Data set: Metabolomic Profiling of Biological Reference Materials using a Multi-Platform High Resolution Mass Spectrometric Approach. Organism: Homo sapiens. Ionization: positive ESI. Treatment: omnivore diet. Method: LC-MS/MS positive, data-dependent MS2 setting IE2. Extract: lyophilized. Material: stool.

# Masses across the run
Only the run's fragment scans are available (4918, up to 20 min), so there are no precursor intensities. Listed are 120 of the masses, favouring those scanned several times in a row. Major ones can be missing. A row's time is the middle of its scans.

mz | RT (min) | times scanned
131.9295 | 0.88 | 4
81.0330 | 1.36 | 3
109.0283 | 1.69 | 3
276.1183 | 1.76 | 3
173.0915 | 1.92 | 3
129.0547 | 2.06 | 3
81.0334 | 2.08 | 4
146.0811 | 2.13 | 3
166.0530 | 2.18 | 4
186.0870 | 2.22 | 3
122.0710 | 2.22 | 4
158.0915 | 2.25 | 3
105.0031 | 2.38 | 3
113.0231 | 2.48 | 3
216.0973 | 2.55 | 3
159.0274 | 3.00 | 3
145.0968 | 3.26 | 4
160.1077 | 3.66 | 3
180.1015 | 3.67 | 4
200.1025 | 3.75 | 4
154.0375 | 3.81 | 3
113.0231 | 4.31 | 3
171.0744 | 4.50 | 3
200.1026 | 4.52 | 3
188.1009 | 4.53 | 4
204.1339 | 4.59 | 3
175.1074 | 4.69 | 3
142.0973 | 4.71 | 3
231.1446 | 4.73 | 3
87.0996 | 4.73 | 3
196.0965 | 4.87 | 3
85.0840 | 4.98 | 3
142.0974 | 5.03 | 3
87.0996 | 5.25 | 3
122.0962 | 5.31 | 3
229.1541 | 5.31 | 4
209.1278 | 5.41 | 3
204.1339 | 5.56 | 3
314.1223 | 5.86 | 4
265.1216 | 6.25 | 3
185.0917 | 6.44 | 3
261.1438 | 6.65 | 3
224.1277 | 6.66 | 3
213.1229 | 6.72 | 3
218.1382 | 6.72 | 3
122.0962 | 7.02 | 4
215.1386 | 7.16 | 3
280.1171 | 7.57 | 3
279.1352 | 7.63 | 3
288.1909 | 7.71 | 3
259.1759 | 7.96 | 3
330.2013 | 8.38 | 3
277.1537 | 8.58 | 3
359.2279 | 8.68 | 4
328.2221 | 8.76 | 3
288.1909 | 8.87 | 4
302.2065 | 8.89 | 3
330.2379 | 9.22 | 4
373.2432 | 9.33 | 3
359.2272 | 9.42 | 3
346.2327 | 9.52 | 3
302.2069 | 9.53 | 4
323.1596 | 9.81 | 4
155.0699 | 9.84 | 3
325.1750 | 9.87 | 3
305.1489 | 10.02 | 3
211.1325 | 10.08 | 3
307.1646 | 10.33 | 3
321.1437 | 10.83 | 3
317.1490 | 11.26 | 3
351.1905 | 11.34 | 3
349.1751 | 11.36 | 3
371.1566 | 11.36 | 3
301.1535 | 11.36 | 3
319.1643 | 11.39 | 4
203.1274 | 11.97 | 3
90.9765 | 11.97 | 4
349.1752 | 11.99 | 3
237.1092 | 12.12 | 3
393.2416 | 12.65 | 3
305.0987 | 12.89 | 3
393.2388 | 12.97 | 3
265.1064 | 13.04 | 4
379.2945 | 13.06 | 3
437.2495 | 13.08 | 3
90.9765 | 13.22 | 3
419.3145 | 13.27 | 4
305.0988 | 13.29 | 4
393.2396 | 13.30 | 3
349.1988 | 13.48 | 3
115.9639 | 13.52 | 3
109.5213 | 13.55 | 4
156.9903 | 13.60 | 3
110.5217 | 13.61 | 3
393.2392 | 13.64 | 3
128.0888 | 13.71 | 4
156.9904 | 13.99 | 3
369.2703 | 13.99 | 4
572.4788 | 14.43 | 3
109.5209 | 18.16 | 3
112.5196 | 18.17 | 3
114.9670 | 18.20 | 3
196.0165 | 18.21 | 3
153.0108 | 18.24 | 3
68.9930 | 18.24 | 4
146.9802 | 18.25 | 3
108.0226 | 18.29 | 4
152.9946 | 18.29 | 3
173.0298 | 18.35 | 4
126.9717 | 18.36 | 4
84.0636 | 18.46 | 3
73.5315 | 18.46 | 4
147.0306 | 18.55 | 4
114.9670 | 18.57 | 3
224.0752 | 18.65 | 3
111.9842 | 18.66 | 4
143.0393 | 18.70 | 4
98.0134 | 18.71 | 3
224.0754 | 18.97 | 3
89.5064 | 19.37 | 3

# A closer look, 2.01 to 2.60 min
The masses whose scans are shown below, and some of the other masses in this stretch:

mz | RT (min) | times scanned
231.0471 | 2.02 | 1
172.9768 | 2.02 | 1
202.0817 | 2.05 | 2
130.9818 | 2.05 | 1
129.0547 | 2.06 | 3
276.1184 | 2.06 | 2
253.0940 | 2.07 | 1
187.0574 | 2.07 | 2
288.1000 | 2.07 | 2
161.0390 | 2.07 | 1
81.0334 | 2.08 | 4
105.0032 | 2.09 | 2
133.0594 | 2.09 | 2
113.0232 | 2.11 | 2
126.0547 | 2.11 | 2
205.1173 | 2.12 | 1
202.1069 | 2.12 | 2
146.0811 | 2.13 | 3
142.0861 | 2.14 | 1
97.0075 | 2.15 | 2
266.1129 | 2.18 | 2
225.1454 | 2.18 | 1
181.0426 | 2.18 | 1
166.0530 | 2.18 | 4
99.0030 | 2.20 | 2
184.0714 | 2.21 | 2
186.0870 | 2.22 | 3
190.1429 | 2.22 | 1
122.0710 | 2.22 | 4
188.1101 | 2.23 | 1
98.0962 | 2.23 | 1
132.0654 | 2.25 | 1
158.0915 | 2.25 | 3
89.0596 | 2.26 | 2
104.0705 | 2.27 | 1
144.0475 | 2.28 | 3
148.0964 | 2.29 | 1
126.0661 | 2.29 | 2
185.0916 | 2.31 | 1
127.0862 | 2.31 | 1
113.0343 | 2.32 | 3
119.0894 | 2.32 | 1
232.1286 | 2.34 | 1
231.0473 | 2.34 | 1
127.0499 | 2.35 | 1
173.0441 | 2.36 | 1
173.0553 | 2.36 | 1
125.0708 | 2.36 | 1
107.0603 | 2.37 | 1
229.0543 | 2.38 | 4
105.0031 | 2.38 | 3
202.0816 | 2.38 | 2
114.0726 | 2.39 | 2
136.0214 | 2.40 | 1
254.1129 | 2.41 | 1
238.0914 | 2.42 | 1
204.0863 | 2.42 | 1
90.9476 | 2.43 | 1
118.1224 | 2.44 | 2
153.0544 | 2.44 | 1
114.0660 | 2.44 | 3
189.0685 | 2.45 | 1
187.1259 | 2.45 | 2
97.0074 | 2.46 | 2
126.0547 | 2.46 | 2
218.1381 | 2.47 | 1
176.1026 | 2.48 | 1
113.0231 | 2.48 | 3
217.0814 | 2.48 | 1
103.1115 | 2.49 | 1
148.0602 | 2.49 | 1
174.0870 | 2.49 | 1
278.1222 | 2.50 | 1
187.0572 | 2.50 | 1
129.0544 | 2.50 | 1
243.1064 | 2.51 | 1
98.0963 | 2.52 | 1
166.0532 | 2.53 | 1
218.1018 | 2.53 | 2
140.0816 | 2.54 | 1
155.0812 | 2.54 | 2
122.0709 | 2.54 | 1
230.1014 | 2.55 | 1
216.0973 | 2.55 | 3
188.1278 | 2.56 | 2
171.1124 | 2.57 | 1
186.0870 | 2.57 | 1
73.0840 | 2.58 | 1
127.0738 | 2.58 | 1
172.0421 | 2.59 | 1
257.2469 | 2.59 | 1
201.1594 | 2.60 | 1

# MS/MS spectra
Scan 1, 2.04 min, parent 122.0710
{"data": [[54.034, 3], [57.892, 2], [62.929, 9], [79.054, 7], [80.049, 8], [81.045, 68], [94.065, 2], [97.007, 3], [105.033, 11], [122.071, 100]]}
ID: Composition C6H8N3+; not identified further. Estimated probability 1.00.
Assigned peaks: 122.071: precursor; 81.045: C4H5N2+; 80.049: C5H6N+; 54.034: C3H4N+

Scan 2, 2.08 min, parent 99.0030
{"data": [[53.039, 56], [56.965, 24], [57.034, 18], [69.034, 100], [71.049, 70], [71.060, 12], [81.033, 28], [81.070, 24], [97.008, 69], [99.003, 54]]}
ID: Unassigned.

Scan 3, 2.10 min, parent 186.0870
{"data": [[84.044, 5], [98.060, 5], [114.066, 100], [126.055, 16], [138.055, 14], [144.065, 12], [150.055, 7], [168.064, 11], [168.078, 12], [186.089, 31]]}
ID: Composition C7H12N3O3+; not identified further. Estimated probability 0.99.
Assigned peaks: 186.089: precursor; 144.065: C6H10NO3+; 126.055: C6H8NO2+; 114.066: C4H8N3O+; 98.060: C5H8NO+; 84.044: C4H6NO+

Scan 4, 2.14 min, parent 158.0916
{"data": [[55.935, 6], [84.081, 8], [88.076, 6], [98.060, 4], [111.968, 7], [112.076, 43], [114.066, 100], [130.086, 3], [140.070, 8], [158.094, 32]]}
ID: Tentative composition C6H12N3O2+. Estimated probability 0.57.
Assigned peaks: 158.094: precursor; 114.066: C4H8N3O+; 88.076: C4H10NO+; 84.081: C5H10N+

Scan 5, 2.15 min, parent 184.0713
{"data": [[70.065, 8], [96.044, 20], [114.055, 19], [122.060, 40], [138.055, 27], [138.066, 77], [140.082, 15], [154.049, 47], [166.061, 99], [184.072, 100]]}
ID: Ion C7H10N3O3+, likely [M+H]+ of C7H9N3O3; structure open. Estimated probability 0.90.
Assigned peaks: 184.072: precursor; 166.061: C7H8N3O2+; 140.082: C6H10N3O+; 138.066: C6H8N3O+; 114.055: C5H8NO2+; 96.044: C5H6NO+; 70.065: C4H8N+

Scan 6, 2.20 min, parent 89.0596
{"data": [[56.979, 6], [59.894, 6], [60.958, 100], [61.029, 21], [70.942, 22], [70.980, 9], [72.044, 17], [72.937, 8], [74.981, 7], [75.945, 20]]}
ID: Composition C4H9O2+; not identified further. A better scan would help confirm this.

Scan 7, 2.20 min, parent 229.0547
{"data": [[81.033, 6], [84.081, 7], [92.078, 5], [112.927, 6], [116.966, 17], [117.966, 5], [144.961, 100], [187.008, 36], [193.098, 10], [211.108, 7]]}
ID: Neutral losses: C3H6 to 187.008.

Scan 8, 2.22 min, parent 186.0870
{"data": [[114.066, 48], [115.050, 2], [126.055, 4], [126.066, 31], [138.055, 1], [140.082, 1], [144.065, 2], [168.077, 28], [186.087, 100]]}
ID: Ion C7H12N3O3+, likely [M+H]+ of C7H11N3O3; structure open. Estimated probability 0.97.
Possible structures for C7H11N3O3 [M+H]+ (probability): CN1CC(=O)NC1=NCCC(=O)O 0.09; 3-(2-amino-6-oxo-4,5-dihydropyrimidin-3-yl)propanoic acid, NC1=NC(=O)CCN1CCC(=O)O 0.05; none of these 0.86
Assigned peaks: 186.087: precursor; 168.077: C7H10N3O2+; 144.065: C6H10NO3+; 126.066: C5H8N3O+; 126.055: C6H8NO2+; 114.066: C4H8N3O+

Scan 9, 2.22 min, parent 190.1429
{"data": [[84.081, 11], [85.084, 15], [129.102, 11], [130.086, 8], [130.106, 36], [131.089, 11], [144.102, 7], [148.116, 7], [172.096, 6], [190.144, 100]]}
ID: Composition C9H20NO3+; not identified further.

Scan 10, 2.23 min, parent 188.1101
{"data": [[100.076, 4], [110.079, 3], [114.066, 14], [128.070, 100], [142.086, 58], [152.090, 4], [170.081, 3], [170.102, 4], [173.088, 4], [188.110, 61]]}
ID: Unknown.

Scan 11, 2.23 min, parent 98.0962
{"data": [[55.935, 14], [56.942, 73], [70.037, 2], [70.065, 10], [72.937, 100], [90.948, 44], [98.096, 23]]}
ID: Composition C6H12N+; not identified further. Some main peaks are unassigned, so the spectrum may be mixed.

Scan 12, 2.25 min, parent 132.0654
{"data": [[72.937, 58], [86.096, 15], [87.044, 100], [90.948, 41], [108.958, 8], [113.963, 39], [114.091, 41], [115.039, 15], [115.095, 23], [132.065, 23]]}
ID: Composition C5H10NO3+; not identified further.

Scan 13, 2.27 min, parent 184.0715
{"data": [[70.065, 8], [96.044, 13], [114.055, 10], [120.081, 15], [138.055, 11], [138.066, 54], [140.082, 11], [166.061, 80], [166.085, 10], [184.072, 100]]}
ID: Ion C7H10N3O3+, likely [M+H]+ of C7H9N3O3; structure open. Estimated probability 0.91.
Assigned peaks: 184.072: precursor; 166.061: C7H8N3O2+; 140.082: C6H10N3O+; 138.066: C6H8N3O+; 114.055: C5H8NO2+; 96.044: C5H6NO+; 70.065: C4H8N+

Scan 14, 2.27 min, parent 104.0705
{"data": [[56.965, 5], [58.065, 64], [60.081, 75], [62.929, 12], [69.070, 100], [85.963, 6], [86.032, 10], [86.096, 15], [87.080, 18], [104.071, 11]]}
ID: Ion C4H10NO2+, likely [M+H]+ of C4H9NO2; structure open.

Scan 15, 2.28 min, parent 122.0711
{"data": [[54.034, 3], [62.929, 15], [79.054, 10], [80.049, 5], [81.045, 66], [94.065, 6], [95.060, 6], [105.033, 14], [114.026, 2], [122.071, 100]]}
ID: Composition C6H8N3+; not identified further. Estimated probability 1.00.
Assigned peaks: 122.071: precursor; 95.060: C5H7N2+; 81.045: C4H5N2+; 80.049: C5H6N+; 54.034: C3H4N+

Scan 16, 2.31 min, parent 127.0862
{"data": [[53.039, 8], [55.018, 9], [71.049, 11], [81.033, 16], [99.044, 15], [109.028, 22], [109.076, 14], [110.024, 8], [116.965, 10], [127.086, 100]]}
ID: Ion C6H11N2O+, likely [M+H]+ of C6H10N2O; structure open. Estimated probability 0.94.
Assigned peaks: 127.086: precursor; 109.076: C6H9N2+; 81.033: C5H5O+; 71.049: C4H7O+; 55.018: C3H3O+; 53.039: C4H5+

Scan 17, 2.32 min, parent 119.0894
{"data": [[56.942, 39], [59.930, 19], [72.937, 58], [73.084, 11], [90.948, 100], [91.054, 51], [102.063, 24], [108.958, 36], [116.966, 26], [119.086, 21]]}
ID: Tentative composition C5H12NO2+. The selected precursor is its M+1 isotope peak.

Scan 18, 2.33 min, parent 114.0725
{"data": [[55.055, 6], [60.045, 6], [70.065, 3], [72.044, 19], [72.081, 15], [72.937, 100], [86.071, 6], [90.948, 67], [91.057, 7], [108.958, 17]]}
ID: Unassigned.

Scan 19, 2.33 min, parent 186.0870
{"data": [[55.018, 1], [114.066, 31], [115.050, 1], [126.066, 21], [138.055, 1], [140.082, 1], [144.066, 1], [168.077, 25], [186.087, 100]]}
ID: Ion C7H12N3O3+, likely [M+H]+ of C7H11N3O3; structure open. Estimated probability 0.97.
Possible structures for C7H11N3O3 [M+H]+ (probability): CN1CC(=O)NC1=NCCC(=O)O 0.09; 3-(2-amino-6-oxo-4,5-dihydropyrimidin-3-yl)propanoic acid, NC1=NC(=O)CCN1CCC(=O)O 0.05; none of these 0.86
Assigned peaks: 186.087: precursor; 168.077: C7H10N3O2+; 140.082: C6H10N3O+; 126.066: C5H8N3O+; 114.066: C4H8N3O+

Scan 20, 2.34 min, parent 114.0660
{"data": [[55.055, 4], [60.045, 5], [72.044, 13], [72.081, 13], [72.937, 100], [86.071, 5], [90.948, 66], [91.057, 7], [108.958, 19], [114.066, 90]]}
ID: Composition C4H8N3O+; not identified further. A better scan would help confirm this. Some main peaks are unassigned, so the spectrum may be mixed.

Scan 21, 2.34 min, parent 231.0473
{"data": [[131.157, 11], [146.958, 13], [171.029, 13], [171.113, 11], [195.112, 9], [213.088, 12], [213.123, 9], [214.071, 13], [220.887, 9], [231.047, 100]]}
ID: Tentative composition C7H12NaO7+. This ion alone may not settle the call.

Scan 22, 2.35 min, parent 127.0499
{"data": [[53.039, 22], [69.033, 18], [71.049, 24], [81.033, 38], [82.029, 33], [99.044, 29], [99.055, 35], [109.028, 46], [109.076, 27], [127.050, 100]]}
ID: Ion C5H7N2O2+, likely [M+H]+ of C5H6N2O2; structure open. Estimated probability 0.81.
Assigned peaks: 127.050: precursor; 99.055: C4H7N2O+; 82.029: C4H4NO+; 71.049: C4H7O+; 69.033: C4H5O+; 53.039: C4H5+

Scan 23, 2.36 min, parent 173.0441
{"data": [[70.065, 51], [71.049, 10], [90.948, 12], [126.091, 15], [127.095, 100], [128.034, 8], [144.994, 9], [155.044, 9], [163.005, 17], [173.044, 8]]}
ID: Fragments with one fitting formula: 128.034 C5H6NO3+, 71.049 C4H7O+.

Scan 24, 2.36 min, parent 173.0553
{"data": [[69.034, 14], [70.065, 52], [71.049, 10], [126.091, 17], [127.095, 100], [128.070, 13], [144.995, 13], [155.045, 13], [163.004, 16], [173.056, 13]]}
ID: Tentative composition C6H9N2O4+.

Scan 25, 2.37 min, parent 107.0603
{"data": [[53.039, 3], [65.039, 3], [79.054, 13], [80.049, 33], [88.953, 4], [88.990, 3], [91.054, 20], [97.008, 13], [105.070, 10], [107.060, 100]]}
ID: Tentative composition C6H7N2+.

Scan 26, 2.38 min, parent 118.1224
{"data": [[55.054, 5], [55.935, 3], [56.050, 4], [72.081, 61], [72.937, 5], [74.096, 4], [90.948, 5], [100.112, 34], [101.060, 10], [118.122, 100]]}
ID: [M+H]+ of C6H15NO; best candidate, uncertain: N,N-Diethylethanolamine, CCN(CC)CCO. Estimated probability 0.53.
Possible structures for C6H15NO [M+H]+ (probability): N,N-Diethylethanolamine, CCN(CC)CCO 0.53; none of these 0.47
Assigned peaks: 118.122: precursor; 100.112: C6H14N+; 74.096: C4H12N+; 72.081: C4H10N+; 56.050: C3H6N+; 55.054: C4H7+

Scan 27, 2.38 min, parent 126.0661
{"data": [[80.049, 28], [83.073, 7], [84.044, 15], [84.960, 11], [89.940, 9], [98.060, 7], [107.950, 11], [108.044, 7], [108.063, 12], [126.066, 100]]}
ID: Ion C5H8N3O+, likely [M+H]+ of C5H7N3O; structure open.

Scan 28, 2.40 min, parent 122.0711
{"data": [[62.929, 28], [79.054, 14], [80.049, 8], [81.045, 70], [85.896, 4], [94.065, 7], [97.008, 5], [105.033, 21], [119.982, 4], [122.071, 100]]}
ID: Composition C6H8N3+; not identified further. Estimated probability 0.99.
Assigned peaks: 122.071: precursor; 81.045: C4H5N2+; 80.049: C5H6N+

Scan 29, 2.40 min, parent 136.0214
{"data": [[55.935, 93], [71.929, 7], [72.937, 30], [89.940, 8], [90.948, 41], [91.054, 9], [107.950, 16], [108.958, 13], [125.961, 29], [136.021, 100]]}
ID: Likely inorganic or metal-containing ion. Estimated probability 0.80.

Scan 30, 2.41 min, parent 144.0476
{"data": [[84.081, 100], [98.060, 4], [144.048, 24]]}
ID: Composition C6H10NOS+; not identified further. Estimated probability 0.95.
Assigned peaks: 144.048: precursor; 84.081: C5H10N+

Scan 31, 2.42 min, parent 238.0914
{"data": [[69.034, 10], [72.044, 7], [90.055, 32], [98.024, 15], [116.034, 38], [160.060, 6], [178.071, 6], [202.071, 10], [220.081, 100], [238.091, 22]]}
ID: Ion C8H16NO7+, likely [M+H]+ of C8H15NO7; structure open. Estimated probability 0.99.
Assigned peaks: 238.091: precursor; 220.081: C8H14NO6+; 202.071: C8H12NO5+; 178.071: C6H12NO5+; 160.060: C6H10NO4+; 116.034: C4H6NO3+; 98.024: C4H4NO2+; 90.055: C3H8NO2+; 72.044: C3H6NO+; 69.034: C4H5O+

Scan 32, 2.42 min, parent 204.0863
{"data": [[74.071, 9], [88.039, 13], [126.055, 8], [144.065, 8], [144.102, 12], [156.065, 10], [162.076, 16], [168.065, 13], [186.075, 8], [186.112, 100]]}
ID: Composition C8H14NO5+; not identified further.

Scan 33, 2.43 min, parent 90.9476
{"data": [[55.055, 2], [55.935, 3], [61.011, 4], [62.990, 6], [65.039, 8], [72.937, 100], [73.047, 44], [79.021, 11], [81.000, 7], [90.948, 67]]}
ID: Neutral losses: H2O to 72.937.

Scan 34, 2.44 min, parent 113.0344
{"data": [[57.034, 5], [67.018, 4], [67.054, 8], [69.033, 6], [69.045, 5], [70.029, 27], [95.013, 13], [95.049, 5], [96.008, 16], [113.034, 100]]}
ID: Likely Uracil, O=c1cc[nH]c(=O)[nH]1 (C4H4N2O2, [M+H]+). Estimated probability 0.76.
Possible structures for C4H4N2O2 [M+H]+ (probability): Uracil, O=c1cc[nH]c(=O)[nH]1 0.76; none of these 0.24
Assigned peaks: 113.034: precursor; 96.008: C4H2NO2+; 70.029: C3H4NO+; 69.045: C3H5N2+; 57.034: C3H5O+

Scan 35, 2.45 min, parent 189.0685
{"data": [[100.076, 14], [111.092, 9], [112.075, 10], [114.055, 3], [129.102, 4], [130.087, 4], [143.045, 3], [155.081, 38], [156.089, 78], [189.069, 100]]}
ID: Tentative composition C7H13N2O2S+. Estimated probability 0.57.
Assigned peaks: 189.069: precursor; 155.081: C7H11N2O2+; 130.087: C6H12NO2+; 129.102: C6H13N2O+; 114.055: C5H8NO2+; 112.075: C6H10NO+; 111.092: C6H11N2+; 100.076: C5H10NO+

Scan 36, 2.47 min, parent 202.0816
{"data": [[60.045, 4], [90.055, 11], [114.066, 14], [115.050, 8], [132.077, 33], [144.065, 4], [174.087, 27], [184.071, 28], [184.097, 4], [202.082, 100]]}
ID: Neutral losses: H2O to 184.071, CO to 174.087. Fragments with one fitting formula: 174.087 C6H12N3O3+, 144.065 C6H10NO3+, 115.050 C4H7N2O2+, 114.066 C4H8N3O+, 90.055 C3H8NO2+, 60.045 C2H6NO+.

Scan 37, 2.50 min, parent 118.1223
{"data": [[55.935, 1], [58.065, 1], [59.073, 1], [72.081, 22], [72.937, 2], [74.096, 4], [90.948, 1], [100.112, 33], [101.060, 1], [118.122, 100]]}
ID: Ion C6H16NO+, likely [M+H]+ of C6H15NO; structure open. Estimated probability 0.95.
Possible structures for C6H15NO [M+H]+ (probability): N,N-Diethylethanolamine, CCN(CC)CCO 0.36; 3-(ethylamino)butan-2-ol, CCNC(C)C(C)O 0.07; none of these 0.57
Assigned peaks: 118.122: precursor; 100.112: C6H14N+; 74.096: C4H12N+; 72.081: C4H10N+; 58.065: C3H8N+

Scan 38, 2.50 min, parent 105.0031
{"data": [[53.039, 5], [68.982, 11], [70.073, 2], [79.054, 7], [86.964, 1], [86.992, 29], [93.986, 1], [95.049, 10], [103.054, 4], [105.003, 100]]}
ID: Neutral losses: H2O to 86.992, 2 H2O to 68.982.

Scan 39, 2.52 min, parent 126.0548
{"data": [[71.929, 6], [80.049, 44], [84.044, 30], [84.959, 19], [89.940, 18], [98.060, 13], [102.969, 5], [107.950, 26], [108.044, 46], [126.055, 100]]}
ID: Composition C6H8NO2+; not identified further. May be an in-source fragment. Estimated probability 0.95.
Assigned peaks: 126.055: precursor; 108.044: C6H6NO+; 98.060: C5H8NO+; 84.044: C4H6NO+; 80.049: C5H6N+

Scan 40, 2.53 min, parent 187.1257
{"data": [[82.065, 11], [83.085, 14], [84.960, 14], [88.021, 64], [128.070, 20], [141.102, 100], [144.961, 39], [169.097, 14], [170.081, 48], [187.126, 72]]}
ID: Fragments with one fitting formula: 83.085 C6H11+, 82.065 C5H8N+.

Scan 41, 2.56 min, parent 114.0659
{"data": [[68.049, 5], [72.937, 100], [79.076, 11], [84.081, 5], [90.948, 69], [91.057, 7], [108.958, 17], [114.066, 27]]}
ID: Composition C4H8N3O+; not identified further. A better scan would help confirm this. Some main peaks are unassigned, so the spectrum may be mixed.

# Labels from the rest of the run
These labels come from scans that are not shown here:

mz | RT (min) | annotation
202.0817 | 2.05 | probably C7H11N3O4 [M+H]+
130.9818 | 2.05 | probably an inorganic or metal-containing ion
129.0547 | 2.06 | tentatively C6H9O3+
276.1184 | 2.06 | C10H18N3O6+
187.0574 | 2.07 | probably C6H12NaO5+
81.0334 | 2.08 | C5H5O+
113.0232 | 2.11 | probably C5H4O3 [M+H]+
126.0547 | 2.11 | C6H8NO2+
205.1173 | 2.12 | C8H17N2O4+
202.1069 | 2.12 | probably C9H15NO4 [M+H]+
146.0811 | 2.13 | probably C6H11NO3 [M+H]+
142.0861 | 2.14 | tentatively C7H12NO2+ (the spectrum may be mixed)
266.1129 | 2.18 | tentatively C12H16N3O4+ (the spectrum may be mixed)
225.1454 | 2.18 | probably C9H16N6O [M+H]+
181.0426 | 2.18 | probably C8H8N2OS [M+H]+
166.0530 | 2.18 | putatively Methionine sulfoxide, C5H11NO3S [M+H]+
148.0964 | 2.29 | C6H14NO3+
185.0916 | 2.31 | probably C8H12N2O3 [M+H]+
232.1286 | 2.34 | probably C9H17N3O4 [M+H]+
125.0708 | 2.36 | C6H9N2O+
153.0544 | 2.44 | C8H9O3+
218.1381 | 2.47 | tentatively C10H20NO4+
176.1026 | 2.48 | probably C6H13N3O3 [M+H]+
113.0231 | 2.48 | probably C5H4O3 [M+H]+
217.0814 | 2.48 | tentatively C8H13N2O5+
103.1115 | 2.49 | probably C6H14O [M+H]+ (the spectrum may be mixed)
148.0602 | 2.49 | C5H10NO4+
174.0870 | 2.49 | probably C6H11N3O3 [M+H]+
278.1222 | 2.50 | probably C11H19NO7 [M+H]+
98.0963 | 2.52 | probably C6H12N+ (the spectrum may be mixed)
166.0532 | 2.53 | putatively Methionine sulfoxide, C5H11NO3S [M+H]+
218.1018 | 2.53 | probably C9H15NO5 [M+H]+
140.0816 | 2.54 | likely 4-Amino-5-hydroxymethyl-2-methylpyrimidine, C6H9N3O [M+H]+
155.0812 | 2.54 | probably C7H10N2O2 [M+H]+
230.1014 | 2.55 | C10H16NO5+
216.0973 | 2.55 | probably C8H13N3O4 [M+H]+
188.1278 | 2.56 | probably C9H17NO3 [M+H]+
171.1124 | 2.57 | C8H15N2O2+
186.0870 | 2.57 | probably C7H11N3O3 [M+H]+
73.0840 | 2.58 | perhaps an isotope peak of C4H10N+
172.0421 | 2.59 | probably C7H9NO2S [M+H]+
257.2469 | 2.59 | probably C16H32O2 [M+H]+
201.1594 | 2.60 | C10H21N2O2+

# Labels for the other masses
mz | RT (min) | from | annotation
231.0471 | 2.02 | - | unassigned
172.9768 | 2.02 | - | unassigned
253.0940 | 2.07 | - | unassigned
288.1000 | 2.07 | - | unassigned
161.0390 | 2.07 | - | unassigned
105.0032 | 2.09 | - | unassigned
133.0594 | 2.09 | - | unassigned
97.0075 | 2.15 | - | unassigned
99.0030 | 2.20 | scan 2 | unassigned
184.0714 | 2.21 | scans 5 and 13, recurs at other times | probably C7H9N3O3 [M+H]+ (perhaps background, or a peak's tail)
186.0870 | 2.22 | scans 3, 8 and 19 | probably C7H11N3O3 [M+H]+
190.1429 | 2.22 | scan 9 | probably C9H20NO3+
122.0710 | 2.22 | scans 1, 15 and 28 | C6H8N3+
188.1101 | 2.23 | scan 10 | unassigned
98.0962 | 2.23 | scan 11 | probably C6H12N+ (the spectrum may be mixed)
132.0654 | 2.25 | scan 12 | probably C5H10NO3+
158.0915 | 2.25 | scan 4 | tentatively C6H12N3O2+
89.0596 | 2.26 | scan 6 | probably C4H9O2+
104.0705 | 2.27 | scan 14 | probably C4H9NO2 [M+H]+
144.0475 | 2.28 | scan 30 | C6H10NOS+
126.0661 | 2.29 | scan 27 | probably C5H7N3O [M+H]+
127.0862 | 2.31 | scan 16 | probably C6H10N2O [M+H]+
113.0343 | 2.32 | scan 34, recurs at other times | likely Uracil, C4H4N2O2 [M+H]+ (perhaps background, or a peak's tail)
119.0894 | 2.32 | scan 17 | perhaps an isotope peak of C5H12NO2+
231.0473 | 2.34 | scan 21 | tentatively C7H12NaO7+
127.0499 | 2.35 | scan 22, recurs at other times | probably C5H6N2O2 [M+H]+ (perhaps background, or a peak's tail)
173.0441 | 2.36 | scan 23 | unassigned
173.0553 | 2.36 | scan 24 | tentatively C6H9N2O4+
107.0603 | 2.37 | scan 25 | tentatively C6H7N2+
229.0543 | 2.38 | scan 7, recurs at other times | unassigned (perhaps background, or a peak's tail)
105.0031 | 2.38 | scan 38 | unassigned
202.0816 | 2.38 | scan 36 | unassigned
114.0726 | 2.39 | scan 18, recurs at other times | unassigned (perhaps background, or a peak's tail)
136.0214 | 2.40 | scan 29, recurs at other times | probably an inorganic or metal-containing ion (perhaps background, or a peak's tail)
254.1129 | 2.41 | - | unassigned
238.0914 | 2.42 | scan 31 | probably C8H15NO7 [M+H]+
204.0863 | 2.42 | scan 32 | probably C8H14NO5+
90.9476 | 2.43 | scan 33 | unassigned
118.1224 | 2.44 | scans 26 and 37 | tentatively N,N-Diethylethanolamine, C6H15NO [M+H]+, usually a lab contaminant
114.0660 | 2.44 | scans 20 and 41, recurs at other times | probably C4H8N3O+ (the spectrum may be mixed) (perhaps background, or a peak's tail)
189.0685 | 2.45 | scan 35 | tentatively C7H13N2O2S+
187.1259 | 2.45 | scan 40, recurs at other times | unassigned (perhaps background, or a peak's tail)
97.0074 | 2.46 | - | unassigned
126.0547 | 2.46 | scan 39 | C6H8NO2+
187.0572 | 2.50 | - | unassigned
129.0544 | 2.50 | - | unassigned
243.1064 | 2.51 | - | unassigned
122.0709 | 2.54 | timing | probably [M+H-H2O]+ of the molecule that gives 140.0816 (likely 4-Amino-5-hydroxymethyl-2-methylpyrimidine)
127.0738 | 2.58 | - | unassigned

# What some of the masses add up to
- At 2.54 min, 2 masses probably come from one molecule, likely 4-Amino-5-hydroxymethyl-2-methylpyrimidine (C6H9N3O): 140.0816 [M+H]+ and 122.0709 [M+H-H2O]+.